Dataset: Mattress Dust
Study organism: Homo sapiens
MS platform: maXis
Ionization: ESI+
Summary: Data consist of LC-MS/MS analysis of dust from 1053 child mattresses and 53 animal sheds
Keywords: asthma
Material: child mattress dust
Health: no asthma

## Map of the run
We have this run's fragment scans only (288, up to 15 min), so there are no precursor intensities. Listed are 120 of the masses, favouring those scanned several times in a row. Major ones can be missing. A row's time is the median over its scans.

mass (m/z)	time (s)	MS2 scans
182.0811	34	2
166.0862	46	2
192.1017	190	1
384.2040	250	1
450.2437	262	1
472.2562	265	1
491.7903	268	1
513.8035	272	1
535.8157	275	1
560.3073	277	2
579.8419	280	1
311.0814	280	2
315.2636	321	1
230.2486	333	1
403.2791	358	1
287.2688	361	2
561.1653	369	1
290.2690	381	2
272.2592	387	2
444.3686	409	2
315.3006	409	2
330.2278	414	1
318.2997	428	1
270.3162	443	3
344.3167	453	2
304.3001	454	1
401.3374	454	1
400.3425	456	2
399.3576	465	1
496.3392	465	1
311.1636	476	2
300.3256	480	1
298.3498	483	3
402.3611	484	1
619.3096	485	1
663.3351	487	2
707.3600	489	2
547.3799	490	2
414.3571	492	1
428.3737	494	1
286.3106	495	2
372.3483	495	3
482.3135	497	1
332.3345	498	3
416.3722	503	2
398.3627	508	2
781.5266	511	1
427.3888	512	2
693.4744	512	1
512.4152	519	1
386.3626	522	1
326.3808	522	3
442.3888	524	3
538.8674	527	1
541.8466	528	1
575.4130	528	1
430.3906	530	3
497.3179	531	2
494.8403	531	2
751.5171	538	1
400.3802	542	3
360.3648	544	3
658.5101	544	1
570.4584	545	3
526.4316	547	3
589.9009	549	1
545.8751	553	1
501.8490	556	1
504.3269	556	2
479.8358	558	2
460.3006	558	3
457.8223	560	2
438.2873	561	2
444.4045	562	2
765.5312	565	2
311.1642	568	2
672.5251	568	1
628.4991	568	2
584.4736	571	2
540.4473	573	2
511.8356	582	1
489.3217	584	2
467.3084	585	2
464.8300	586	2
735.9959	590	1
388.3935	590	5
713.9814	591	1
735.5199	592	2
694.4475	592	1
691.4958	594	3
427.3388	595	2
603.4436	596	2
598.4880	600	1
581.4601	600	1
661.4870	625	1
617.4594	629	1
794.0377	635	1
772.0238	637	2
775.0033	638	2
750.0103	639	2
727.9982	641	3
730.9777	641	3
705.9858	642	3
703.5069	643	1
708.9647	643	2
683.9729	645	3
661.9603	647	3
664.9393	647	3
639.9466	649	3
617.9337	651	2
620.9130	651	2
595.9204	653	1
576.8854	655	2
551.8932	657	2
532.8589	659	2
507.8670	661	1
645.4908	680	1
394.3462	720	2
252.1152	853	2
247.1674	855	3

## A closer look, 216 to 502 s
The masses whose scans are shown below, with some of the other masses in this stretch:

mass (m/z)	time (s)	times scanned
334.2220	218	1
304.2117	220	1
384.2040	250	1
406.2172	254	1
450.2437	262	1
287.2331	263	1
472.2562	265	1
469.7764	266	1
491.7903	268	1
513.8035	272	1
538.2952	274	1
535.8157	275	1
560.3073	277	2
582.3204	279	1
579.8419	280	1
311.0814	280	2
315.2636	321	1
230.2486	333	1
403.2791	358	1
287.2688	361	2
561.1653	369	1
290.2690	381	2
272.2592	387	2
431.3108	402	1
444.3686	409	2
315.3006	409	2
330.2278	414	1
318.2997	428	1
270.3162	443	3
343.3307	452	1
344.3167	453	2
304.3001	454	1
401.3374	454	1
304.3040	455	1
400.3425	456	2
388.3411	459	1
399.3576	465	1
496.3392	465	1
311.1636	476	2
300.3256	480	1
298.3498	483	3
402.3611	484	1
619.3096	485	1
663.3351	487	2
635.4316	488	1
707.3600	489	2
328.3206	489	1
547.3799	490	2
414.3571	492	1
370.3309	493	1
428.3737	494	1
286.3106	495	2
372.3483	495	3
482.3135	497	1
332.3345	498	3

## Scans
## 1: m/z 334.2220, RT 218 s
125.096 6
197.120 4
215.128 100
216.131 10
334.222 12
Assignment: Tentative formulas, best first: C16H32NO6+, score 0.50. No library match.

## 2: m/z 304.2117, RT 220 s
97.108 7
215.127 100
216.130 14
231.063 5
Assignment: C15H30NO5+; most likely C15H30NO5 as [M]+. No structure assigned. This scan alone may not settle the call.
Peak formulas, by exact mass:
  215.127 = C11H19O4+ (loss of C4H11NO)
Candidates for C15H30NO5 [M]+, with the chance of each:
  C[N+](C)(CCO)CCOC(=O)CCCCCCCC(=O)O (in silico) (13%)
  something else (87%)

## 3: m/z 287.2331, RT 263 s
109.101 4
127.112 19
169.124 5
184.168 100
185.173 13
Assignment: Likely carboxymethyl-dimethyl-[3-(octanoylamino)propyl]azanium, CCCCCCCC(=O)NCCC[N+](C)(C)CC(=O)[O-] (C15H30N2O3, [M+H]+).
Peak formulas, by exact mass:
  184.168 = C11H22NO+ (piece *CCCNC(=O)CCCCCCC)
  127.112 = C8H15O+ (piece *C(=O)CCCCCCC)
  109.101 = C8H13+
Candidates for C15H30N2O3 [M+H]+, with the chance of each:
  carboxymethyl-dimethyl-[3-(octanoylamino)propyl]azanium, CCCCCCCC(=O)NCCC[N+](C)(C)CC(=O)[O-] (82%)
  something else (18%)

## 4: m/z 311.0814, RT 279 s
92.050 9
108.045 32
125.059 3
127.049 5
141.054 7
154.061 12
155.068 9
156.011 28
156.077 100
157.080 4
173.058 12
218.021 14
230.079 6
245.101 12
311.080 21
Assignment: Likely Sulfadimethoxine, COc1cc(NS(=O)(=O)c2ccc(N)cc2)nc(OC)n1 (C12H14N4O4S, [M+H]+).
Peak formulas, by exact mass:
  311.080 = precursor
  245.101 = C12H13N4O2+ (loss of H2O2S)
  156.077 = C6H10N3O2+ (piece *Nc1cc(OC)nc(OC)n1)
  156.011 = C6H6NO2S+ (piece *S(=O)(=O)c1ccc(N)cc1)
  154.061 = C6H8N3O2+ (piece *Nc1cc(OC)nc(OC)n1)
  141.054 = C7H9O3+
  127.049 = C5H7N2O2+
  108.045 = C6H6NO+
  92.050 = C6H6N+ (piece *c1ccc(N)cc1)
Candidates for C12H14N4O4S [M+H]+, with the chance of each:
  Sulfadimethoxine, COc1cc(NS(=O)(=O)c2ccc(N)cc2)nc(OC)n1 (78%)
  sulphamoprine, COc1cc(OC)nc(NS(=O)(=O)c2ccc(N)cc2)n1 (9%)
  Sulfadoxine, COc1ncnc(NS(=O)(=O)c2ccc(N)cc2)c1OC (5%)
  something else (8%)

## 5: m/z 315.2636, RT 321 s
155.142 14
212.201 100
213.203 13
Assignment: [M+H]+ of C17H34N2O3; best candidate, uncertain: 2-[3-(decanoylamino)propyl-dimethylazaniumyl]acetate, CCCCCCCCCC(=O)NCCC[N+](C)(C)CC(=O)[O-].
Peak formulas, by exact mass:
  212.201 = C13H26NO+
  155.142 = C10H19O+
Candidates for C17H34N2O3 [M+H]+, with the chance of each:
  2-[3-(decanoylamino)propyl-dimethylazaniumyl]acetate, CCCCCCCCCC(=O)NCCC[N+](C)(C)CC(=O)[O-] (54%)
  something else (46%)

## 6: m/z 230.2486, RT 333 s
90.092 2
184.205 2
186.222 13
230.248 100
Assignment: Composition C14H32NO+; not identified further.
Peak formulas, by exact mass:
  230.248 = precursor
  186.222 = C12H28N+ (loss of C2H4O)
  184.205 = C12H26N+ (loss of C2H6O)
  90.092 = C4H12NO+

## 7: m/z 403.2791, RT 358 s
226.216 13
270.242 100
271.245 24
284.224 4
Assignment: Ion formula probably C20H39N2O6+.
Peak formulas, by exact mass:
  284.224 = C16H30NO3+
  270.242 = C16H32NO2+
  226.216 = C14H28NO+
Candidates for C20H38N2O6 [M+H]+, with the chance of each:
  CCCCCCCCCCCC(=O)N(CCO)CCN(CC(=O)O)CC(=O)O (43%)
  something else (57%)

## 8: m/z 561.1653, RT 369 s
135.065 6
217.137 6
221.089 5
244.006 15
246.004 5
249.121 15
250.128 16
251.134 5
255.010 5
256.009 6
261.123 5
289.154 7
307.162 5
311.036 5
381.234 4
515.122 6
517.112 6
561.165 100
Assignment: [M+H]+ of C27H30Cl2N4O5; best candidate, uncertain: CCOC(=O)N1CCN(c2ccc(OCC3COC(Cn4ccnc4)(c4ccc(Cl)cc4Cl)O3)cc2)CC1.
Peak formulas, by exact mass:
  561.165 = precursor
  515.122 = C25H25Cl2N4O4+ (loss of C2H6O)
  256.009 = C9H7ClN3O4+
  244.006 = C9H8Cl2N3O+
  221.089 = C6H13N4O5+
  217.137 = C12H22ClO+
Candidates for C27H30Cl2N4O5 [M+H]+, with the chance of each:
  CCOC(=O)N1CCN(c2ccc(OCC3COC(Cn4ccnc4)(c4ccc(Cl)cc4Cl)O3)cc2)CC1 (59%)
  CCOC(=O)N1CCN(c2ccc(OCC3COC(Cn4ccnc4)(c4cc(Cl)cc(Cl)c4)O3)cc2)CC1 (3%)
  something else (38%)

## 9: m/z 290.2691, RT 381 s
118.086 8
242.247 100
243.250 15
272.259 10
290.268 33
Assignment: C16H36NO3+; most likely C16H35NO3 as [M+H]+. No structure assigned.
Peak formulas, by exact mass:
  290.268 = precursor
  272.259 = C16H34NO2+ (loss of H2O)
  242.247 = C15H32NO+ (loss of CH4O2)
  118.086 = C5H12NO2+
Candidates for C16H35NO3 [M+H]+, with the chance of each:
  N,N-bis(2-hydroxyethyl)dodecan-1-amine oxide, CCCCCCCCCCCC[N+]([O-])(CCO)CCO (46%)
  something else (54%)

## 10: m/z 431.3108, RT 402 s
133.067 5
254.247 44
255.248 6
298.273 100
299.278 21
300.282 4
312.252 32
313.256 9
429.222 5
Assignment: [M+H]+ of C22H42N2O6; a weak lead is CCCCCCCCCCCCCC(=O)N(CCO)CCN(CC(=O)O)CC(=O)O or something close to it.
Peak formulas, by exact mass:
  312.252 = C18H34NO3+
  298.273 = C18H36NO2+
  254.247 = C16H32NO+

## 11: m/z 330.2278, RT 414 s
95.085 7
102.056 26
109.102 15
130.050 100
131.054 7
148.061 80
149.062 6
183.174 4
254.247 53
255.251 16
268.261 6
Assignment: Ion formula probably C17H32NO5+.
Peak formulas, by exact mass:
  183.174 = C12H23O+
  148.061 = C5H10NO4+
  130.050 = C5H8NO3+
  109.102 = C8H13+
  102.056 = C4H8NO2+
  95.085 = C7H11+

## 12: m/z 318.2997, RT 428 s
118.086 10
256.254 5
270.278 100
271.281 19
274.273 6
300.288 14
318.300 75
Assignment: Composition C18H40NO3+; not identified further.
Peak formulas, by exact mass:
  318.300 = precursor
  300.288 = C18H38NO2+ (loss of H2O)
  274.273 = C16H36NO2+ (loss of C2H4O)
  270.278 = C17H36NO+ (loss of CH4O2)
  118.086 = C5H12NO2+
Candidates for C18H39NO3 [M+H]+, with the chance of each:
  N,N-bis(2-hydroxyethyl)tetradecan-1-amine oxide, CCCCCCCCCCCCCC[N+]([O-])(CCO)CCO (27%)
  something else (73%)

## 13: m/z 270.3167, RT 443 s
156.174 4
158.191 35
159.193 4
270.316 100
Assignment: Likely Dimethyldioctylammonium, CCCCCCCC[N+](C)(C)CCCCCCCC (C18H40N, [M]+). Likely class: Organonitrogen compounds.
Peak formulas, by exact mass:
  270.316 = precursor
  158.191 = C10H24N+
  156.174 = C10H22N+
Candidates for C18H40N [M]+, with the chance of each:
  Dimethyldioctylammonium, CCCCCCCC[N+](C)(C)CCCCCCCC (83%)
  something else (17%)

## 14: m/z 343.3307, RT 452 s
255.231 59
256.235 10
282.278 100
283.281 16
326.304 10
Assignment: C20H43N2O2+; most likely C20H42N2O2 as [M+H]+. No structure assigned.
Peak formulas, by exact mass:
  326.304 = C20H40NO2+ (loss of NH3)
  282.278 = C18H36NO+ (loss of C2H7NO)
  255.231 = C16H31O2+ (loss of C4H12N2)

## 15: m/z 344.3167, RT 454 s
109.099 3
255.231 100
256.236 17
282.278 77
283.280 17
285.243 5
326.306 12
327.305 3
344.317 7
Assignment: Ion formula probably C20H42NO3+.
Peak formulas, by exact mass:
  344.317 = precursor
  326.306 = C20H40NO2+ (loss of H2O)
  285.243 = C17H33O3+ (loss of C3H9N)
  282.278 = C18H36NO+ (loss of C2H6O2)
  255.231 = C16H31O2+ (loss of C4H11NO)

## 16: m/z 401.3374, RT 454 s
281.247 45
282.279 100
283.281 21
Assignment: [M+H]+ of C22H44N2O4; a weak lead is CCCCCCCCCCCCCCCC(=O)NCCN(CCO)CC(=O)O or something close to it. Likely class: Carboxylic acids and derivatives.
Peak formulas, by exact mass:
  282.279 = C18H36NO+
  281.247 = C18H33O2+

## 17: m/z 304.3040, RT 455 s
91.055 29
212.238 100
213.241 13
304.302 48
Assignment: Ion formula probably C21H38N+.
Peak formulas, by exact mass:
  304.302 = precursor
  212.238 = C14H30N+ (loss of C7H8)
  91.055 = C7H7+

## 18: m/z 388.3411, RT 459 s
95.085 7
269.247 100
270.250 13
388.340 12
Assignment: Composition C22H46NO4+; not identified further.
Peak formulas, by exact mass:
  388.340 = precursor
  269.247 = C17H33O2+
  95.085 = C7H11+

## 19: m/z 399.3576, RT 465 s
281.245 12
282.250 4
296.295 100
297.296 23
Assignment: Likely pendecamaine, CCCCCCCCCCCCCCCC(=O)NCCC[N+](C)(C)CC(=O)[O-] or a close isomer (C23H46N2O3, [M+H]+).
Peak formulas, by exact mass:
  296.295 = C19H38NO+
  281.245 = C18H33O2+

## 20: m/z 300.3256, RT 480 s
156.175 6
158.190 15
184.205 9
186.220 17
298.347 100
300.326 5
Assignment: Ion formula probably C19H42NO+. Much of the strong signal is not assigned to this ion.

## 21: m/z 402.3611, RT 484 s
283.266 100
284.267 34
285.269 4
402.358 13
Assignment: Ion formula probably C23H48NO4+.
Peak formulas, by exact mass:
  402.358 = precursor
  283.266 = C18H35O2+
Candidates for C23H48NO4 [M]+, with the chance of each:
  2-hexadecanoyloxyethyl-bis(2-hydroxyethyl)-methylazanium, CCCCCCCCCCCCCCCC(=O)OCC[N+](C)(CCO)CCO (47%)
  something else (53%)

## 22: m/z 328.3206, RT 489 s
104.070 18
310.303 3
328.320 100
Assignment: Composition C20H42NO2+; not identified further.
Peak formulas, by exact mass:
  328.320 = precursor
  104.070 = C4H10NO2+

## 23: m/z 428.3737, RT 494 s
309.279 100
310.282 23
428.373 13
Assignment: [M]+ of C25H50NO4; a weak lead is CCCCCCCCC=CCCCCCCCC(=O)OCC[N+](C)(CCO)CCO or something close to it.
Peak formulas, by exact mass:
  428.373 = precursor
  309.279 = C20H37O2+

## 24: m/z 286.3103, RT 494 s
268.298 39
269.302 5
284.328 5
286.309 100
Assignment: C18H40NO+; most likely C18H39NO as [M+H]+. No structure assigned.
Peak formulas, by exact mass:
  286.309 = precursor
  268.298 = C18H38N+ (loss of H2O)
Candidates for C18H39NO [M+H]+, with the chance of each:
  1-(pentadecylamino)propan-2-ol, CCCCCCCCCCCCCCCNCC(C)O (26%)
  something else (74%)

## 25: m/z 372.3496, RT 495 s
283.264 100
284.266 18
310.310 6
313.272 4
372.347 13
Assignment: [M]+ of C22H46NO3; a weak lead is 2-hexadecanoyloxyethyl-(2-hydroxyethyl)-dimethylazanium, CCCCCCCCCCCCCCCC(=O)OCC[N+](C)(C)CCO or something close to it. Likely class: Organonitrogen compounds.
Peak formulas, by exact mass:
  372.347 = precursor
  313.272 = C19H37O3+ (loss of C3H9N)
  310.310 = C20H40NO+ (loss of C2H6O2)
  283.264 = C18H35O2+ (loss of C4H11NO)

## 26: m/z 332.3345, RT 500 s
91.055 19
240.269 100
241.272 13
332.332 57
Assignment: [M]+ of C23H42N; a weak lead is dodecyl-[(4-ethylphenyl)methyl]-dimethylazanium, CCCCCCCCCCCC[N+](C)(C)Cc1ccc(CC)cc1 or something close to it. This scan alone may not settle the call.
Peak formulas, by exact mass:
  332.332 = precursor
  240.269 = C16H34N+ (loss of C7H8)
  91.055 = C7H7+

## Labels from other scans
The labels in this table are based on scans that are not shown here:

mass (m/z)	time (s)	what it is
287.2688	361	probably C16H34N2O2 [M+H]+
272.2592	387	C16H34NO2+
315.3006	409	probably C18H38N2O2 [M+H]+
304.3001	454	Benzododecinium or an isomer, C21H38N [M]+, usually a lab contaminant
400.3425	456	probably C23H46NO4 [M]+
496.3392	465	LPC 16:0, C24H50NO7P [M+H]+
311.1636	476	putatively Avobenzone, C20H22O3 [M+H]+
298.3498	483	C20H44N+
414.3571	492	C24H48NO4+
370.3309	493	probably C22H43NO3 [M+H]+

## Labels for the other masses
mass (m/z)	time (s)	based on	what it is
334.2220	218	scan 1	unassigned
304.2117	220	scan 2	probably C15H30NO5 [M]+
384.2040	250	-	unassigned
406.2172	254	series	probably an ethoxylated polymer, in a series with steps of C2H4O
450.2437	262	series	probably an ethoxylated polymer, in a series with steps of C2H4O
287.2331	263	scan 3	likely carboxymethyl-dimethyl-[3-(octanoylamino)propyl]azanium, C15H30N2O3 [M+H]+, usually a lab contaminant
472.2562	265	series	probably an ethoxylated polymer, in a series with steps of C2H4O
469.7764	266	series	probably an ethoxylated polymer, in a series with steps of C2H4O
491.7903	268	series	probably an ethoxylated polymer, in a series with steps of C2H4O
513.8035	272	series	probably an ethoxylated polymer, in a series with steps of C2H4O
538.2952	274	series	probably an ethoxylated polymer, in a series with steps of C2H4O
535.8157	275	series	probably an ethoxylated polymer, in a series with steps of C2H4O
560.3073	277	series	probably an ethoxylated polymer, in a series with steps of C2H4O
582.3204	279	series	probably an ethoxylated polymer, in a series with steps of C2H4O
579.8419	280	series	probably an ethoxylated polymer, in a series with steps of C2H4O
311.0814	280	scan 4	likely Sulfadimethoxine, C12H14N4O4S [M+H]+, often an added standard
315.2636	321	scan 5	tentatively 2-[3-(decanoylamino)propyl-dimethylazaniumyl]acetate, C17H34N2O3 [M+H]+, usually a lab contaminant
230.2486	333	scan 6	C14H32NO+
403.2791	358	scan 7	tentatively C20H39N2O6+
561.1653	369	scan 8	tentatively CCOC(=O)N1CCN(c2ccc(OCC3COC(Cn4ccnc4)(c4ccc(Cl)cc4Cl)O3)cc2)CC1, C27H30Cl2N4O5 [M+H]+
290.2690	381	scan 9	probably C16H35NO3 [M+H]+
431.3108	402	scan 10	tentatively CCCCCCCCCCCCCC(=O)N(CCO)CCN(CC(=O)O)CC(=O)O or an isomer, C22H42N2O6 [M+H]+, usually a lab contaminant
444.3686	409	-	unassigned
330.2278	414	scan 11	tentatively C17H32NO5+
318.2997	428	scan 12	C18H40NO3+
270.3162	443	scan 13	likely Dimethyldioctylammonium, C18H40N [M]+, usually a lab contaminant
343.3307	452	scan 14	probably C20H42N2O2 [M+H]+
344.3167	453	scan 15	tentatively C20H42NO3+
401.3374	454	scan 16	tentatively CCCCCCCCCCCCCCCC(=O)NCCN(CCO)CC(=O)O or an isomer, C22H44N2O4 [M+H]+, usually a lab contaminant
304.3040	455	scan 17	tentatively C21H38N+
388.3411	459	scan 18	C22H46NO4+
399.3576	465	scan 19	likely pendecamaine or an isomer, C23H46N2O3 [M+H]+, usually a lab contaminant
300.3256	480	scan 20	tentatively C19H42NO+ (the spectrum may be mixed)
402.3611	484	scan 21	tentatively C23H48NO4+
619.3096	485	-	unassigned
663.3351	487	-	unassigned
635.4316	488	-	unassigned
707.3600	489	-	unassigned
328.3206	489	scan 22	C20H42NO2+
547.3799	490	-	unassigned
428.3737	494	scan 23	tentatively CCCCCCCCC=CCCCCCCCC(=O)OCC[N+](C)(CCO)CCO or an isomer, C25H50NO4 [M]+, usually a lab contaminant
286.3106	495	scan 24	probably C18H39NO [M+H]+
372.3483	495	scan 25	tentatively 2-hexadecanoyloxyethyl-(2-hydroxyethyl)-dimethylazanium or an isomer, C22H46NO3 [M]+
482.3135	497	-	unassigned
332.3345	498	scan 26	tentatively dodecyl-[(4-ethylphenyl)methyl]-dimethylazanium or an isomer, C23H42N [M]+, usually a lab contaminant